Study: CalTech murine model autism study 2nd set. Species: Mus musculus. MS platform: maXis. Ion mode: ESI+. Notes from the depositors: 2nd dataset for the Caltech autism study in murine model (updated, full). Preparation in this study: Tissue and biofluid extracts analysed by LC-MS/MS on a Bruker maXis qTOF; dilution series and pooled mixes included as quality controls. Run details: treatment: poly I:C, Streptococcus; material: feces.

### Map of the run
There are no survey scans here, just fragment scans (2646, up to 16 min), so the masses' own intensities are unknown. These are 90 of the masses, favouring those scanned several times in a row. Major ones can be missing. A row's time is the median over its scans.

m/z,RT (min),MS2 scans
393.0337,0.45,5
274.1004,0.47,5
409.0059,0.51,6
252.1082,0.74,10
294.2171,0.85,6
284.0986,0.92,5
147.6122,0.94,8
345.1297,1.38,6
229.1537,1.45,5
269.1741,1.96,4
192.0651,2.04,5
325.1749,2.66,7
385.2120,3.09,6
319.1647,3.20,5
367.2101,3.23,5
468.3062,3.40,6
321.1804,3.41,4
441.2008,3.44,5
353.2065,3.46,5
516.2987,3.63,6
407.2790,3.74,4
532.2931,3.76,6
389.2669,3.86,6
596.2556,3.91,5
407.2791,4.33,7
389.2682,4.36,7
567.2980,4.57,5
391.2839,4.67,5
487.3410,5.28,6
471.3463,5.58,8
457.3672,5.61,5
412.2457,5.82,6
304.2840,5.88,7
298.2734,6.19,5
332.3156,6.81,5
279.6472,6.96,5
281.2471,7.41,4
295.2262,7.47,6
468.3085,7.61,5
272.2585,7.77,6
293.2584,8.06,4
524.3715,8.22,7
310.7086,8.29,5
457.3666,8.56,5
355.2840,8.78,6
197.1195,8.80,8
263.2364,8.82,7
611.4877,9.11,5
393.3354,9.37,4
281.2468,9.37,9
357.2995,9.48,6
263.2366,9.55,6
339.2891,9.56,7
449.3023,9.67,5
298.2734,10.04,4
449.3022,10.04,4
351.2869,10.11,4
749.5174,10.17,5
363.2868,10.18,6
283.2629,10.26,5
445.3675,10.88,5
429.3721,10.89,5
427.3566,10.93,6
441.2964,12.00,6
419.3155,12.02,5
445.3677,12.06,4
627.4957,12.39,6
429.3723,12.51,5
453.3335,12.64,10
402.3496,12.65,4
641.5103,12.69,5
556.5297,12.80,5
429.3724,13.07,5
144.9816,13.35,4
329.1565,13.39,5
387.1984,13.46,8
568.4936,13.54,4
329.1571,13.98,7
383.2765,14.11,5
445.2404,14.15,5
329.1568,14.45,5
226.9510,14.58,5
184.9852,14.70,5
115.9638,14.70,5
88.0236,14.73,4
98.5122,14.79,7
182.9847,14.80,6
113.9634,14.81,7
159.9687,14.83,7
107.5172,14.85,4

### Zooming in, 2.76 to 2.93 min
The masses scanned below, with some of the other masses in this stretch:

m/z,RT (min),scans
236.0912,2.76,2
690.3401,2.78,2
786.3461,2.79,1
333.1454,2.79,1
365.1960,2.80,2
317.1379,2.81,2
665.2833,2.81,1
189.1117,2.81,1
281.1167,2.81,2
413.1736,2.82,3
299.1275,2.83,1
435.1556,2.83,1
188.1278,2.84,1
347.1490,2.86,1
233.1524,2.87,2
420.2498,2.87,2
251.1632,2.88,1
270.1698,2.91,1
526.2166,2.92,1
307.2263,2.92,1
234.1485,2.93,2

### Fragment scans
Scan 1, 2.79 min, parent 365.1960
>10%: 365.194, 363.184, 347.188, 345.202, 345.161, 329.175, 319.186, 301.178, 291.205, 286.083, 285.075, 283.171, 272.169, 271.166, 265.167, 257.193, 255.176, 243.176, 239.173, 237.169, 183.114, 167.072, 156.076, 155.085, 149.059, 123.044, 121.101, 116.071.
Ion C20H29O6+, likely [M+H]+ of C20H28O6; structure open.

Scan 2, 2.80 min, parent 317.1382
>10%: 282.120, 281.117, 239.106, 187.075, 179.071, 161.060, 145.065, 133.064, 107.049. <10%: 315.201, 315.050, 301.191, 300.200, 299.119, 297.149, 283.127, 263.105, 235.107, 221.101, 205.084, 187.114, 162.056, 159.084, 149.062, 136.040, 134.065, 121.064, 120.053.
Ion C18H21O5+, likely [M+H]+ of C18H20O5; structure open.
Peaks: 281.117: C18H17O3+ (loss of 2 H2O); 239.106: C16H15O2+ (loss of C2H6O3); 187.075: C12H11O2+; 161.060: C10H9O2+; 145.065: C10H9O+; 133.064: C9H9O+; 107.049: C7H7O+

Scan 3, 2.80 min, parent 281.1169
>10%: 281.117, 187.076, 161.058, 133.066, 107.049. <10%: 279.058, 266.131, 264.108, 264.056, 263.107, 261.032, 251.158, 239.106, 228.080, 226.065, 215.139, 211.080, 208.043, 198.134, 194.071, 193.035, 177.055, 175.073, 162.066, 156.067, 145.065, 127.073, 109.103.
Neutral losses: H2O to 263.107, C2H2O to 239.106. Low-mass fragments fit 107.049 C7H7O+.

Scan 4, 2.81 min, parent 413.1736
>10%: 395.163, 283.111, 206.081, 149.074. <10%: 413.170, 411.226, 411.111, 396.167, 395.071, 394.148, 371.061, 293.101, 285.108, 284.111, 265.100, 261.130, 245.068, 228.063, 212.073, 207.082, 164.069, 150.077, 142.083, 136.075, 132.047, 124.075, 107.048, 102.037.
Ion C19H29N2O6S+, likely [M+H]+ of C19H28N2O6S; structure open.
Ranked candidates for C19H28N2O6S [M+H]+: 19% CC(C)(CO)C(O)C(=O)NCCC(=O)NCCSC(=O)Cc1ccc(O)cc1 (in silico); 81% something else
Peaks: 413.170: C19H29N2O6S+ precursor; 395.163: C19H27N2O5S+ (loss of H2O); 285.108: C12H17N2O6+; 283.111: C13H19N2O3S+; 261.130: C16H21OS+; 212.073: C10H14NO2S+; 206.081: C11H12NO3+; 149.074: C5H13N2OS+; 136.075: C8H10NO+; 132.047: C5H10NOS+; 107.048: C7H7O+

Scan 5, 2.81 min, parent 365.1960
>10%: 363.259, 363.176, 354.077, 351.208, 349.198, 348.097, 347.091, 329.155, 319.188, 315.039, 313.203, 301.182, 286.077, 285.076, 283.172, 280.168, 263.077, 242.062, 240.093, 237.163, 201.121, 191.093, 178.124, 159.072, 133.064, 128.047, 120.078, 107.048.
Ion formula probably C20H29O6+. Some main peaks are unassigned, so the spectrum may be mixed.

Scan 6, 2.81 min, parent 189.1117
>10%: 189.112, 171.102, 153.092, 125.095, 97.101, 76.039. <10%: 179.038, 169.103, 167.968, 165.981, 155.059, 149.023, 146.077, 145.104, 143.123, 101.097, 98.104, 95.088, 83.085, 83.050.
Ion C9H17O4+, likely [M+H]+ of C9H16O4; structure open.

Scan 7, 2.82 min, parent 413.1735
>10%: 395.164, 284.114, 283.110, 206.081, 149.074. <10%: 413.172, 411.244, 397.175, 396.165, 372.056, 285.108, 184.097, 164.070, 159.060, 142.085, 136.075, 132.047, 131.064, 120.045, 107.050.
Ion C19H29N2O6S+, likely [M+H]+ of C19H28N2O6S; structure open.
Ranked candidates for C19H28N2O6S [M+H]+: 19% CC(C)(CO)C(O)C(=O)NCCC(=O)NCCSC(=O)Cc1ccc(O)cc1 (in silico); 81% something else
Peaks: 413.172: C19H29N2O6S+ precursor; 395.164: C19H27N2O5S+ (loss of H2O); 283.110: C13H19N2O3S+; 206.081: C11H12NO3+; 149.074: C5H13N2OS+; 136.075: C8H10NO+

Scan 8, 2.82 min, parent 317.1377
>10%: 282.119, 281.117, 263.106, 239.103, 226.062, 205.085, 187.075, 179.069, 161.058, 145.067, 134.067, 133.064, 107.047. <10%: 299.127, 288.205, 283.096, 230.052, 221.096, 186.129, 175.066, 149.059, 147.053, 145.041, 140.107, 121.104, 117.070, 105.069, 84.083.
Ion formula probably C18H21O5+. This ion alone may not settle the call.
Peaks: 299.127: C18H19O4+ (loss of H2O); 281.117: C18H17O3+ (loss of 2 H2O); 263.106: C18H15O2+ (loss of 3 H2O); 226.062: C14H10O3+•; 221.096: C16H13O+; 187.075: C12H11O2+; 149.059: C9H9O2+; 133.064: C9H9O+; 117.070: C9H9+

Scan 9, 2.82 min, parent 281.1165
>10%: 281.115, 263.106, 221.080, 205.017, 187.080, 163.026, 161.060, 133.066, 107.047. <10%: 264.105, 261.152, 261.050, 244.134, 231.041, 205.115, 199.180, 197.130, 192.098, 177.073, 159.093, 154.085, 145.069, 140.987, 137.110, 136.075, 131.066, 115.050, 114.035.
Ion formula C18H17O3+; adduct and structure open.

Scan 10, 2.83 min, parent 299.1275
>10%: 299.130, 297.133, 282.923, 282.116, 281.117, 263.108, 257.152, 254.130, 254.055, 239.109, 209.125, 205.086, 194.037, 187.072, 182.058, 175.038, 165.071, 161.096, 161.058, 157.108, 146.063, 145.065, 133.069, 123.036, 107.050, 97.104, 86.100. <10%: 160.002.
Ion formula C18H19O4+; adduct and structure open.

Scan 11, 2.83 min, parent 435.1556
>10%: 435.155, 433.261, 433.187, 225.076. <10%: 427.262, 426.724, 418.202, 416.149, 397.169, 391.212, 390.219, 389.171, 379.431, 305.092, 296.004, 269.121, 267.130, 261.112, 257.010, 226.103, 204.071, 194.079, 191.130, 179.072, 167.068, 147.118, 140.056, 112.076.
Comes out with scan 4, and together they fit one molecule, C19H28N2O6S, as [M+H]+ there and [M+Na]+ here. So this ion is probably C19H28N2NaO6S+.
Peaks: 435.155: C19H28N2NaO6S+ precursor; 305.092: C13H18N2NaO3S+; 269.121: C14H21O3S+; 257.010: C10H9O6S+; 226.103: C12H18O2S+•; 225.076: C11H13O5+; 194.079: C8H13NNaO3+; 191.130: C12H17NO+•; 167.068: C7H12NaO3+; 112.076: C6H10NO+

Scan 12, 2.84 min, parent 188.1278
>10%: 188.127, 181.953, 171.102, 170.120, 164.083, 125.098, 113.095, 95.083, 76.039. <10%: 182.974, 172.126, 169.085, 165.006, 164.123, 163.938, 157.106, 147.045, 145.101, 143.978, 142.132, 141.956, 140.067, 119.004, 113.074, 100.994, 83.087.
Ion C9H18NO3+, likely [M+H]+ of C9H17NO3; structure open. Class: Carboxylic acids and derivatives.
Ranked candidates for C9H17NO3 [M+H]+: 43% N-Heptanoylglycine, CCCCCCC(=O)NCC(=O)O; 5% 4-methylhexanoylglycine, CCC(C)CCC(=O)NCC(=O)O; 3% CC(C)CCCC(=O)NCC(=O)O (in silico); 49% something else
Peaks: 188.127: C9H18NO3+ precursor; 171.102: C9H15O3+ (loss of NH3); 113.095: C7H13O+ (loss of C2H5NO2); 76.039: C2H6NO2+

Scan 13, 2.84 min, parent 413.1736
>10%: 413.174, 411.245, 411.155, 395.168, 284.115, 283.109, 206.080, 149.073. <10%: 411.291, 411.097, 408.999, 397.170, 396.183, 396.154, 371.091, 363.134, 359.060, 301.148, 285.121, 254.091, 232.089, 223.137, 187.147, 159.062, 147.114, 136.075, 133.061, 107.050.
Ion C19H29N2O6S+, likely [M+H]+ of C19H28N2O6S; structure open. This scan alone may not settle the call.
Ranked candidates for C19H28N2O6S [M+H]+: 17% CC(C)(CO)C(O)C(=O)NCCC(=O)NCCSC(=O)Cc1ccc(O)cc1 (in silico); 83% something else
Peaks: 413.174: C19H29N2O6S+ precursor; 147.114: C6H15N2O2+; 136.075: C8H10NO+; 133.061: C4H9N2O3+; 107.050: C7H7O+

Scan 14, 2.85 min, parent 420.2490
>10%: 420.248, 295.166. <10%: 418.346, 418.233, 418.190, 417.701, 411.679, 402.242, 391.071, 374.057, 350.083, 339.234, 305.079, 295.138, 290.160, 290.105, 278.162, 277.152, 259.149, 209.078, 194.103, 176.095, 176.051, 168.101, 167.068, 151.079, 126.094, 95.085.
Ion formula probably C22H34N3O5+.

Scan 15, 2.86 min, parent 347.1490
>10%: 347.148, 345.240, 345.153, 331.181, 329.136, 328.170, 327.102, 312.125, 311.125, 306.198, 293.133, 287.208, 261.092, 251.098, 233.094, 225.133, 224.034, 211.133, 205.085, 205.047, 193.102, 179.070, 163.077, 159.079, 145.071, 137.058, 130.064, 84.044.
Low-mass fragments fit 130.064 C9H8N+, 84.044 C4H6NO+.

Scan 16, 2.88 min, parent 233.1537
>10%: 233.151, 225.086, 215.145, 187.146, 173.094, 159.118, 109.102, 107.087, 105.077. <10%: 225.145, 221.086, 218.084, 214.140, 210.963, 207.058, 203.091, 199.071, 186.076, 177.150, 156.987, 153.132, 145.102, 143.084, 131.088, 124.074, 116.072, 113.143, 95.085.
Low-mass fragments fit 95.085 C7H11+.

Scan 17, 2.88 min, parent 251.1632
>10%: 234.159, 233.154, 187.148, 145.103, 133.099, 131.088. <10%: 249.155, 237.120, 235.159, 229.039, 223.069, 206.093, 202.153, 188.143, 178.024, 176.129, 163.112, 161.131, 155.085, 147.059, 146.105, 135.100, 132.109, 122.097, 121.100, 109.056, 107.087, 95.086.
Ion formula C15H23O3+; adduct and structure open.
Peaks: 233.154: C15H21O2+ (loss of H2O); 187.148: C14H19+ (loss of CH2O2 + H2O); 163.112: C11H15O+ (loss of C4H8O2); 161.131: C12H17+ (loss of C3H6O3); 155.085: C12H11+; 121.100: C9H13+; 95.086: C7H11+

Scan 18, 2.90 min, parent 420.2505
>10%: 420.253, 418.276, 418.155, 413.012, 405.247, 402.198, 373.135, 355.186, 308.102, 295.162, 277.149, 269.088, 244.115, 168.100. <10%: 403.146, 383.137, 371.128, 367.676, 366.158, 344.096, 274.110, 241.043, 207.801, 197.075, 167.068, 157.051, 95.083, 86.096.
Low-mass fragments fit 157.051 C8H5N4+, 86.096 C5H12N+.

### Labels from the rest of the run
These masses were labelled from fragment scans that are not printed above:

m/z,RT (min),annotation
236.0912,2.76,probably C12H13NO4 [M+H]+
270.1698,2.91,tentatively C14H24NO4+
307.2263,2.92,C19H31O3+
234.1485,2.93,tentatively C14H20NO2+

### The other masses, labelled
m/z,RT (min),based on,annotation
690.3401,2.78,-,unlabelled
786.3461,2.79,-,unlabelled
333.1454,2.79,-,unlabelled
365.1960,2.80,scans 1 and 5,probably C20H28O6 [M+H]+
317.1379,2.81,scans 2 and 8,probably C18H20O5 [M+H]+
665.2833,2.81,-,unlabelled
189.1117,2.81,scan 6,probably C9H16O4 [M+H]+
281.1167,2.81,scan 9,probably C18H17O3+
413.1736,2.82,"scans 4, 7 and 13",probably C19H28N2O6S [M+H]+
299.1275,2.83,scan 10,probably C18H19O4+
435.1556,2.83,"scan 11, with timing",probably [M+Na]+ of the molecule that gives 413.1736 (C19H28N2O6S)
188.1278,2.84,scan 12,probably C9H17NO3 [M+H]+
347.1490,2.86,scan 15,unlabelled
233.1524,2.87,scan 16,unlabelled
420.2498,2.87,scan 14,tentatively C22H34N3O5+
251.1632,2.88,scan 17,C15H23O3+
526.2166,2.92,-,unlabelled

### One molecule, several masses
- At 2.82 min, 2 masses probably come from one molecule, C19H28N2O6S: 413.1736 [M+H]+ and 435.1556 [M+Na]+.